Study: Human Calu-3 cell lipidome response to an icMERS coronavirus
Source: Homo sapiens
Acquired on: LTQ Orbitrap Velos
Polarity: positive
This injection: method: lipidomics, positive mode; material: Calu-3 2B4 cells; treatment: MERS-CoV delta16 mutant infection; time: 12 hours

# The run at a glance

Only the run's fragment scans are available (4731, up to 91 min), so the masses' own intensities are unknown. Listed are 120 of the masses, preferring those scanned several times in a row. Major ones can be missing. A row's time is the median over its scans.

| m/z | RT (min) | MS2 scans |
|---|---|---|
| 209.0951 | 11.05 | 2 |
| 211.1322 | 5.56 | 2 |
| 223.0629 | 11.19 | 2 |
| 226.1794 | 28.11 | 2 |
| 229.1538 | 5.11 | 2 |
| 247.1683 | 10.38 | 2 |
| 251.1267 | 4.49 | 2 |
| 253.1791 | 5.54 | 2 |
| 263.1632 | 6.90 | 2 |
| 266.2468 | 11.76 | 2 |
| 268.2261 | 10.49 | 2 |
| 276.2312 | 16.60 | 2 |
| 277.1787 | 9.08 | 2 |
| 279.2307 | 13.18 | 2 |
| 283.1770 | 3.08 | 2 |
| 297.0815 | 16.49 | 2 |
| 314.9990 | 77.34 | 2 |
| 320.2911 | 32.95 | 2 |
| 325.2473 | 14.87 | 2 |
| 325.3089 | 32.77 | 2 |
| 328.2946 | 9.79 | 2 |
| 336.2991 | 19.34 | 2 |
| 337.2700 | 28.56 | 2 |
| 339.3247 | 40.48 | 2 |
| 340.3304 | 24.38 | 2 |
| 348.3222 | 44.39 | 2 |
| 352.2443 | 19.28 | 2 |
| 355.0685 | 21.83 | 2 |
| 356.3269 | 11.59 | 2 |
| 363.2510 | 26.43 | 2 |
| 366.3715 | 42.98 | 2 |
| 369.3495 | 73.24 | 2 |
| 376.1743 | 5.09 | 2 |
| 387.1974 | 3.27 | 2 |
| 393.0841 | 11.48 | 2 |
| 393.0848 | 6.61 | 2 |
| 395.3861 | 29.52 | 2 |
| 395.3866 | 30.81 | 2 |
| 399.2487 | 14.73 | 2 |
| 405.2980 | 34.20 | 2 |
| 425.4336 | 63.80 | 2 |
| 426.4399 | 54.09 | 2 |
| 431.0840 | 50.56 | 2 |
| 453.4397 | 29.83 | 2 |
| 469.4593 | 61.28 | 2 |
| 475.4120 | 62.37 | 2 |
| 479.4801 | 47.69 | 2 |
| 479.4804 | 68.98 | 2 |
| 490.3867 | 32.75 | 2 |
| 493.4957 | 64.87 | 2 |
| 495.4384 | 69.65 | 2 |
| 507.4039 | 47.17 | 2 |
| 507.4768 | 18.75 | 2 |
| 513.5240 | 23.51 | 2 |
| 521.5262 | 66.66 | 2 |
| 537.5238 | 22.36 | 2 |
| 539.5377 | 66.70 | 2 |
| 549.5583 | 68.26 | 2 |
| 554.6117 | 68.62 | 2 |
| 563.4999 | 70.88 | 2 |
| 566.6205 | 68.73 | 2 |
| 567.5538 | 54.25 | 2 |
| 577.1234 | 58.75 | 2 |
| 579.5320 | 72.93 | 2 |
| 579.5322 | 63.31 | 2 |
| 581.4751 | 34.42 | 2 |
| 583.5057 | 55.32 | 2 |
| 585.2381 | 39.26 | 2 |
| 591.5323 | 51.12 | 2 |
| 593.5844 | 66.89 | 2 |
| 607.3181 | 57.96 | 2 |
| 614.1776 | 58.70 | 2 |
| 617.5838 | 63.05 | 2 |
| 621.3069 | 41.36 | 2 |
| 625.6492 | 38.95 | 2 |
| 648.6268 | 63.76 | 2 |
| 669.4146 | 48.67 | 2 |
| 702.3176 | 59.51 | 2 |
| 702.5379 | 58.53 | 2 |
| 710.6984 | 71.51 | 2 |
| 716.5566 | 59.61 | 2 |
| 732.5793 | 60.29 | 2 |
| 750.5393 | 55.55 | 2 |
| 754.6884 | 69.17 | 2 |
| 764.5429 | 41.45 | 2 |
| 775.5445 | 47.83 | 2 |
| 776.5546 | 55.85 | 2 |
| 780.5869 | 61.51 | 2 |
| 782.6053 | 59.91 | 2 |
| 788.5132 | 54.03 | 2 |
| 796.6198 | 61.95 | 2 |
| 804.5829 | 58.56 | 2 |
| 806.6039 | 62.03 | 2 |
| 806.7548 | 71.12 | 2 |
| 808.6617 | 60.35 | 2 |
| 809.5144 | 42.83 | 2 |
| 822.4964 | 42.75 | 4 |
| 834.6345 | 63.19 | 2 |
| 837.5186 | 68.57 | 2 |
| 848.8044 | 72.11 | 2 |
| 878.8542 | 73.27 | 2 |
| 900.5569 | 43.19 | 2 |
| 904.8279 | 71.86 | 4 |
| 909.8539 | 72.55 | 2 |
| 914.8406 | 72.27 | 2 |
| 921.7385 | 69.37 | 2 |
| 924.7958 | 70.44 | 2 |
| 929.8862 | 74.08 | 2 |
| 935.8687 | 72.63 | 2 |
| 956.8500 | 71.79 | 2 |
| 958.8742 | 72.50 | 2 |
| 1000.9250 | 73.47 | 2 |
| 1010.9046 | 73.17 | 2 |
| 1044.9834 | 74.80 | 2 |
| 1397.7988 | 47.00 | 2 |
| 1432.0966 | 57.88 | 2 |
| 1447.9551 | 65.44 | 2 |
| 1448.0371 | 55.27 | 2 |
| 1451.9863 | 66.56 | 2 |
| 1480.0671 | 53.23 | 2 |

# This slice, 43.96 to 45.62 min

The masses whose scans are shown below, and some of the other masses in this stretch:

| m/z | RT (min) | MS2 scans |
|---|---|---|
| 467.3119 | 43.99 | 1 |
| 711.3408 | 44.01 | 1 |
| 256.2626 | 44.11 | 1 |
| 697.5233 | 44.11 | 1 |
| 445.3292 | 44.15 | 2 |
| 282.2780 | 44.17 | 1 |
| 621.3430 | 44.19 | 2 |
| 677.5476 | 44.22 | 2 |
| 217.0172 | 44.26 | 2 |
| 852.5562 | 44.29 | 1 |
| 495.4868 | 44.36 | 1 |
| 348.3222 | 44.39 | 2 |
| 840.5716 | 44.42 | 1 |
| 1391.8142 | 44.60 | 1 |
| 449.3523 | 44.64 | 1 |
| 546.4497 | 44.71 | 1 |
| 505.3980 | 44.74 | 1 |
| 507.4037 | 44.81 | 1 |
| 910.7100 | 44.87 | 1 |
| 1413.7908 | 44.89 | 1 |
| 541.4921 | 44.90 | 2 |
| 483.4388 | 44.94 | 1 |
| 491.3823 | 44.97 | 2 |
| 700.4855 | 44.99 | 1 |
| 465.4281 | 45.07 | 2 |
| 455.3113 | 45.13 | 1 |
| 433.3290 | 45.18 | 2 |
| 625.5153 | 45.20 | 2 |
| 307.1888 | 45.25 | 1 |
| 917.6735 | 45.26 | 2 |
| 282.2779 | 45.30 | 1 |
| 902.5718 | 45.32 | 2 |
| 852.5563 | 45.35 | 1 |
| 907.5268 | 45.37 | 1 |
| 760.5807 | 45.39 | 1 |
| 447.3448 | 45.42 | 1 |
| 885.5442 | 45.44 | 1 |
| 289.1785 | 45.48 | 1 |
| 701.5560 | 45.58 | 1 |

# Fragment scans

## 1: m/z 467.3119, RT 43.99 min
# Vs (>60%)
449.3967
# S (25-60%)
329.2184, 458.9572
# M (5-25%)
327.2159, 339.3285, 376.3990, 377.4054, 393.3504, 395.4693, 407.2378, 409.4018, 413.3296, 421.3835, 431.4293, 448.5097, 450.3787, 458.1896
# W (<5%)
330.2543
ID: Tentative composition C28H44NaO4+. This ion alone may not settle the call.

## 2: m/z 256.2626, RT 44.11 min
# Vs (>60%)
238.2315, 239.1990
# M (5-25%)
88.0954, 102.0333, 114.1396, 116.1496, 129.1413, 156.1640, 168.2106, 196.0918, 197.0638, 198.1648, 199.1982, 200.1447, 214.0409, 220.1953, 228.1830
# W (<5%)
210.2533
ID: Tentative composition C16H34NO+. This scan alone may not settle the call. Much of the strong signal is not assigned to this ion.

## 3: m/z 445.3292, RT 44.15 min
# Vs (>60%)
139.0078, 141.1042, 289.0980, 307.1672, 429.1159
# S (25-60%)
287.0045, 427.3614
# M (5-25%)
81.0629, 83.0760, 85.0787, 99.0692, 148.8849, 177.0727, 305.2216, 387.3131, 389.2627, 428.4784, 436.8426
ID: Tentative composition C28H45O4+. This scan alone may not settle the call. Much of the strong signal is not assigned to this ion.

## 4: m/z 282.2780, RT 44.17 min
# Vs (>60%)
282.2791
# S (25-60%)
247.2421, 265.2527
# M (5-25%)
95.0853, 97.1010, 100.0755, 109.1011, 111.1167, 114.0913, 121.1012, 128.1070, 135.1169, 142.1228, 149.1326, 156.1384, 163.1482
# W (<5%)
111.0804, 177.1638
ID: A weak lead: FA 18:1 amide, C18H35NO, [M+H]+. (p = 0.61).
Assigned peaks:
- 282.2791: precursor
- 265.2527: C18H33O+ (NH3 lost)
- 247.2421: C18H31+ (H2O + NH3 lost)
- 156.1384: C9H18NO+
- 149.1326: C11H17+
- 142.1228: C8H16NO+
- 135.1169: C10H15+
- 128.1070: C7H14NO+
- 121.1012: C9H13+
- 114.0913: C6H12NO+
- 111.1167: C8H15+
- 111.0804: C7H11O+
- 109.1011: C8H13+
- 100.0755: C5H10NO+
- 97.1010: C7H13+
- 95.0853: C7H11+

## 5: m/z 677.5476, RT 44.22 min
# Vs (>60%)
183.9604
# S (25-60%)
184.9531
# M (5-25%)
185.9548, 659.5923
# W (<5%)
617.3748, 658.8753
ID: Reads as inorganic or metal-containing ion. (p = 0.80)

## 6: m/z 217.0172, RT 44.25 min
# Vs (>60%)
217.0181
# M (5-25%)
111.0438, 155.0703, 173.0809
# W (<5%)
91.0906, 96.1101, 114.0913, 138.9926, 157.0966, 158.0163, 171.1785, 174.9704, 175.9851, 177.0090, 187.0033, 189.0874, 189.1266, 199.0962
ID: Small ions: 111.0438 C6H7O2+. Formula: undetermined. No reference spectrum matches.

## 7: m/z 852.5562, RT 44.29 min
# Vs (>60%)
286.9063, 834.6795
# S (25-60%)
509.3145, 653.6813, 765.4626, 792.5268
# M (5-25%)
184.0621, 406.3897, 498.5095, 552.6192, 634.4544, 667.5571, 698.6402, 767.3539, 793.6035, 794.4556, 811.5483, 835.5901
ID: Tentative composition C43H83NO13P+. This ion alone may not settle the call. Much of the strong signal is not assigned to this ion.

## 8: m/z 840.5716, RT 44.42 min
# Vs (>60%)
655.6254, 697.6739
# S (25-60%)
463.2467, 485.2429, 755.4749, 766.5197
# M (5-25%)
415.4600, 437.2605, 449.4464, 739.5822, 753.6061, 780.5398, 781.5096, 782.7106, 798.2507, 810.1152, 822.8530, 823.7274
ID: Tentative composition C46H83NO10P+.

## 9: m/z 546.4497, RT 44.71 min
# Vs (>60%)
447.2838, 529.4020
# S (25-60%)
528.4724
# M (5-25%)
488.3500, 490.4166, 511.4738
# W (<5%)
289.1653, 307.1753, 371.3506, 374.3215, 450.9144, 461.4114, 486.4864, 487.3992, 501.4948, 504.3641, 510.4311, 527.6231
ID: Tentative composition C34H60NO4+. This scan alone may not settle the call. Much of the strong signal is not assigned to this ion.

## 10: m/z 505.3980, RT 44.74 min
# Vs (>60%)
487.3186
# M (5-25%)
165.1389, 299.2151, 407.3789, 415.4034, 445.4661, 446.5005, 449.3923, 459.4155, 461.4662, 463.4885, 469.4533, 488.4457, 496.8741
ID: Tentative composition C30H53N2O4+. This scan alone may not settle the call.

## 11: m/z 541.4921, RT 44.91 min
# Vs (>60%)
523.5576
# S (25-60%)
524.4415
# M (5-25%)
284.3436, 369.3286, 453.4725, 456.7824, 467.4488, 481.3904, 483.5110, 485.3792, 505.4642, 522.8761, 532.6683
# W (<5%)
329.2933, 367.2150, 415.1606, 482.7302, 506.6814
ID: Tentative composition C32H65N2O4+. This scan alone may not settle the call.

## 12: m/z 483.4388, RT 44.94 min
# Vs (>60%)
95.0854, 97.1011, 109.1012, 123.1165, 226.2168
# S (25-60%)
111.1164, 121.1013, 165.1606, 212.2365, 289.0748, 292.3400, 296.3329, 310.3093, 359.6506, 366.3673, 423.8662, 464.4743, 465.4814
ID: Tentative composition C30H59O4+.

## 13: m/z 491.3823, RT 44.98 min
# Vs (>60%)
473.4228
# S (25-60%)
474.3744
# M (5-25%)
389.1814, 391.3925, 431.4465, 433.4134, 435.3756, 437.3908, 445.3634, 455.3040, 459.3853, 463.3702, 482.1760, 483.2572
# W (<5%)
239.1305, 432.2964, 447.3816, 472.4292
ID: Tentative composition C29H51N2O4+. This scan alone may not settle the call.

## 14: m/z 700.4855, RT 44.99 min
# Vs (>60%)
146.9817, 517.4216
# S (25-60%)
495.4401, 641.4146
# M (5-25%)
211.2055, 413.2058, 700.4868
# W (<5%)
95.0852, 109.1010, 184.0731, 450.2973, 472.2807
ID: C36H72NO8P, [M+Na]+: PC 28:0 or an isomer (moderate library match).
Assigned peaks:
- 700.4868: precursor
- 641.4146: C33H63NaO8P+ (C3H9N lost)
- 517.4216: C31H58NaO4+
- 472.2807: C22H44NNaO6P+
- 450.2973: C22H45NO6P+
- 413.2058: C19H35NaO6P+
- 211.2055: C14H27O+
- 146.9817: C2H5NaO4P+

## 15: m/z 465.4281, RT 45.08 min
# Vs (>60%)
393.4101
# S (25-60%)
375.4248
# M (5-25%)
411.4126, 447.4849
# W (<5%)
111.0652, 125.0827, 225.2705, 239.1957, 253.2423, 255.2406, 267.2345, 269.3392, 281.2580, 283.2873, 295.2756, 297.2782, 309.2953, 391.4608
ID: Tentative composition C30H57O3+. This ion alone may not settle the call. (p = 0.64).
Assigned peaks:
- 393.4101: C27H53O+ (C3H4O2 lost)

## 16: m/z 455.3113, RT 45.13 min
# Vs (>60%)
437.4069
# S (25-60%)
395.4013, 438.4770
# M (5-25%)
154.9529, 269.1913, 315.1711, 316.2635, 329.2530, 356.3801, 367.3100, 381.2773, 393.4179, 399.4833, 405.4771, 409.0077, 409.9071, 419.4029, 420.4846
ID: Tentative composition C27H44NaO4+. This ion alone may not settle the call.

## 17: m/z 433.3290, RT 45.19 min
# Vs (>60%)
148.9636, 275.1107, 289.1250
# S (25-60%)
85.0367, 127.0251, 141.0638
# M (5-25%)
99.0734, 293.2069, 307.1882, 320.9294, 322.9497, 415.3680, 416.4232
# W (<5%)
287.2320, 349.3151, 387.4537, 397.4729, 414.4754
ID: Tentative composition C27H45O4+. This scan alone may not settle the call. Much of the strong signal is not assigned to this ion.

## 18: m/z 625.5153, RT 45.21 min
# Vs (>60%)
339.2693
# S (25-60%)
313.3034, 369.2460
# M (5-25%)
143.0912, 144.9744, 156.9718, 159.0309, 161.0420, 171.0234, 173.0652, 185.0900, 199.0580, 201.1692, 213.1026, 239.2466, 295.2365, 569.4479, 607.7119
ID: Tentative composition C41H69O4+.

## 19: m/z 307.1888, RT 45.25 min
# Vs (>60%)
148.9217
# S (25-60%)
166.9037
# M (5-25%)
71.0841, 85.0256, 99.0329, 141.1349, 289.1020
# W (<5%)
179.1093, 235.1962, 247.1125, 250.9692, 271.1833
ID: Ion formula C18H27O4+; adduct and structure open. This scan alone may not settle the call. Much of the strong signal is not assigned to this ion.

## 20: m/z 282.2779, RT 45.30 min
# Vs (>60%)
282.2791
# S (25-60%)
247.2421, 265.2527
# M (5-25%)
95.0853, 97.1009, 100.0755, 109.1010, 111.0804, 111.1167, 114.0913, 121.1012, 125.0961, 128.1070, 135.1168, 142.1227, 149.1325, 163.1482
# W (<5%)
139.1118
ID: A weak lead: FA 18:1 amide, C18H35NO, [M+H]+. (p = 0.61).
Assigned peaks:
- 282.2791: precursor
- 265.2527: C18H33O+ (NH3 lost)
- 247.2421: C18H31+ (H2O + NH3 lost)
- 149.1325: C11H17+
- 142.1227: C8H16NO+
- 139.1118: C9H15O+
- 135.1168: C10H15+
- 128.1070: C7H14NO+
- 125.0961: C8H13O+
- 121.1012: C9H13+
- 114.0913: C6H12NO+
- 111.1167: C8H15+
- 111.0804: C7H11O+
- 109.1010: C8H13+
- 100.0755: C5H10NO+
- 97.1009: C7H13+
- 95.0853: C7H11+

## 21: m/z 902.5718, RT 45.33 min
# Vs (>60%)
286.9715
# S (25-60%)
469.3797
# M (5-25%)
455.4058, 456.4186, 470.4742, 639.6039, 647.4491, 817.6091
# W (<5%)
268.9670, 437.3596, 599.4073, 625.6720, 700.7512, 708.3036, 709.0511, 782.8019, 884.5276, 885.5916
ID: Tentative composition C47H85NO13P+. This ion alone may not settle the call.

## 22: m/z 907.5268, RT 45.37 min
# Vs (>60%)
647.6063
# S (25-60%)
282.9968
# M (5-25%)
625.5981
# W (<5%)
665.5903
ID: Ion formula C47H81NaO13P+; adduct and structure open. This ion alone may not settle the call.

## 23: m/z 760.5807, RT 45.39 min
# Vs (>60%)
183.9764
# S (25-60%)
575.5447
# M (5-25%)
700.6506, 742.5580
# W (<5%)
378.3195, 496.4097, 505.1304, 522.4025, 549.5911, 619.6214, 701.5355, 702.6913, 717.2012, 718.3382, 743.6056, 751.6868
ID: Tentative composition C42H83NO8P+. (p = 0.75)

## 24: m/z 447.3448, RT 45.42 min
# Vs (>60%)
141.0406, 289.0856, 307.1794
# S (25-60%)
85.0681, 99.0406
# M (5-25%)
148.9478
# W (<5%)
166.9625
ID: Tentative composition C28H47O4+. This scan alone may not settle the call. Much of the strong signal is not assigned to this ion.

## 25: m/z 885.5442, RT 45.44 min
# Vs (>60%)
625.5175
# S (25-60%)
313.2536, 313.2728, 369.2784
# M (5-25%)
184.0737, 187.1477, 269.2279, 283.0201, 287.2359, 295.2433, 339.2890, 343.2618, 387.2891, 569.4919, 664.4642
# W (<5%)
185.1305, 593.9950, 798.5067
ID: Likely formula C47H81O13P ([M+H]+, ion C47H82O13P+). (p = 0.96).
Assigned peaks:
- 569.4919: C38H65O3+
- 387.2891: C25H39O3+
- 369.2784: C25H37O2+
- 343.2618: C23H35O2+
- 339.2890: C21H39O3+
- 313.2728: C19H37O3+
- 313.2536: C22H33O+
- 287.2359: C20H31O+
- 283.0201: C8H12O9P+
- 187.1477: C14H19+

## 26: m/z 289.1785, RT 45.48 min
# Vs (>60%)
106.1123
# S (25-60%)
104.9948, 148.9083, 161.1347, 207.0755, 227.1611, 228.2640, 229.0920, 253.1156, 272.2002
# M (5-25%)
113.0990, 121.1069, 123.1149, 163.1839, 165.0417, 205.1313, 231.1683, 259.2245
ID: Tentative composition C18H25O3+. This scan alone may not settle the call. Much of the strong signal is not assigned to this ion.

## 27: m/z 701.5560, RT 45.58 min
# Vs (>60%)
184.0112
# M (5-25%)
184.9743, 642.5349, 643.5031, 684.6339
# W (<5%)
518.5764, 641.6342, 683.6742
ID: Ion formula C39H78N2O6P+; adduct and structure open. This scan alone may not settle the call.

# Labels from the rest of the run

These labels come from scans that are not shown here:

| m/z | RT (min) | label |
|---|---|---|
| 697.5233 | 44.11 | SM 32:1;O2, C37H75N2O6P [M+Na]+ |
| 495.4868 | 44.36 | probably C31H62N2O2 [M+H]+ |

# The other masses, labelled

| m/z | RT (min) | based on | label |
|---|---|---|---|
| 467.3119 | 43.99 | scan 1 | tentatively C28H44NaO4+ |
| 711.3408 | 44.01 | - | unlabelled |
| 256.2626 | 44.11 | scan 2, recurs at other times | tentatively C16H34NO+ (the spectrum may be mixed) (perhaps background, or a peak's tail) |
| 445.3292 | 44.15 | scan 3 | tentatively C28H45O4+ (the spectrum may be mixed) |
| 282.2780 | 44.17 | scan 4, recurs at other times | tentatively FA 18:1 amide, C18H35NO [M+H]+, usually a lab contaminant (perhaps background, or a peak's tail) |
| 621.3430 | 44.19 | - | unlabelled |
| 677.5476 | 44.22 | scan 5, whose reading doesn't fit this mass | unlabelled |
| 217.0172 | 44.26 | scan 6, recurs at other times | unlabelled (perhaps background, or a peak's tail) |
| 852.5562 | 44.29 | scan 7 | tentatively C43H83NO13P+ (the spectrum may be mixed) |
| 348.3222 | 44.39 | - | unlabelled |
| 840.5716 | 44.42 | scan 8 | tentatively C46H83NO10P+ |
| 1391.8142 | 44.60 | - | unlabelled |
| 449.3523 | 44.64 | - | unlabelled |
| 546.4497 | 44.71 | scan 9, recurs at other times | tentatively C34H60NO4+ (the spectrum may be mixed) (perhaps background, or a peak's tail) |
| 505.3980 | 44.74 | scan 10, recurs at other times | tentatively C30H53N2O4+ (perhaps background, or a peak's tail) |
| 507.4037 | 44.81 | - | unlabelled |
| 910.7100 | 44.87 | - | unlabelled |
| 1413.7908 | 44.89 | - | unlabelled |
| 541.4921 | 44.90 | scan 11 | tentatively C32H65N2O4+ |
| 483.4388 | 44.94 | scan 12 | tentatively C30H59O4+ |
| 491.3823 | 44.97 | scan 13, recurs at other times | tentatively C29H51N2O4+ (perhaps background, or a peak's tail) |
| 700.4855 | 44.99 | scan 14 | tentatively PC 28:0 or an isomer, C36H72NO8P [M+Na]+ |
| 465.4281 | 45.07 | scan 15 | tentatively C30H57O3+ |
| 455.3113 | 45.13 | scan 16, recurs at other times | tentatively C27H44NaO4+ (perhaps background, or a peak's tail) |
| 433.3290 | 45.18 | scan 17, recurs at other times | tentatively C27H45O4+ (the spectrum may be mixed) (perhaps background, or a peak's tail) |
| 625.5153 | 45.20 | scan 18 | tentatively C41H69O4+ |
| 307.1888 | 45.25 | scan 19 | probably C18H27O4+ (the spectrum may be mixed) |
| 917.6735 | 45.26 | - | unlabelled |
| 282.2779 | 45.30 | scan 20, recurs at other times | tentatively FA 18:1 amide, C18H35NO [M+H]+, usually a lab contaminant (perhaps background, or a peak's tail) |
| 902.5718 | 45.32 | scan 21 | tentatively C47H85NO13P+ |
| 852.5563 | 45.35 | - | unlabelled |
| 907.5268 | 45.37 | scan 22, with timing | probably [M+Na]+ of the molecule that gives 885.5442 (C47H81O13P) |
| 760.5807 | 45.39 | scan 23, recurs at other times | tentatively C42H83NO8P+ (perhaps background, or a peak's tail) |
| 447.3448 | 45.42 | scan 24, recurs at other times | tentatively C28H47O4+ (the spectrum may be mixed) (perhaps background, or a peak's tail) |
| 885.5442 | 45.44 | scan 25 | probably C47H81O13P [M+H]+ |
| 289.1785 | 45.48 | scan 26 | tentatively C18H25O3+ (the spectrum may be mixed) |
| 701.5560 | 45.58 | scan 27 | probably C39H78N2O6P+ |

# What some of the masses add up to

- At 45.44 min, 2 masses probably come from one molecule, C47H81O13P: 885.5442 [M+H]+ and 907.5268 [M+Na]+.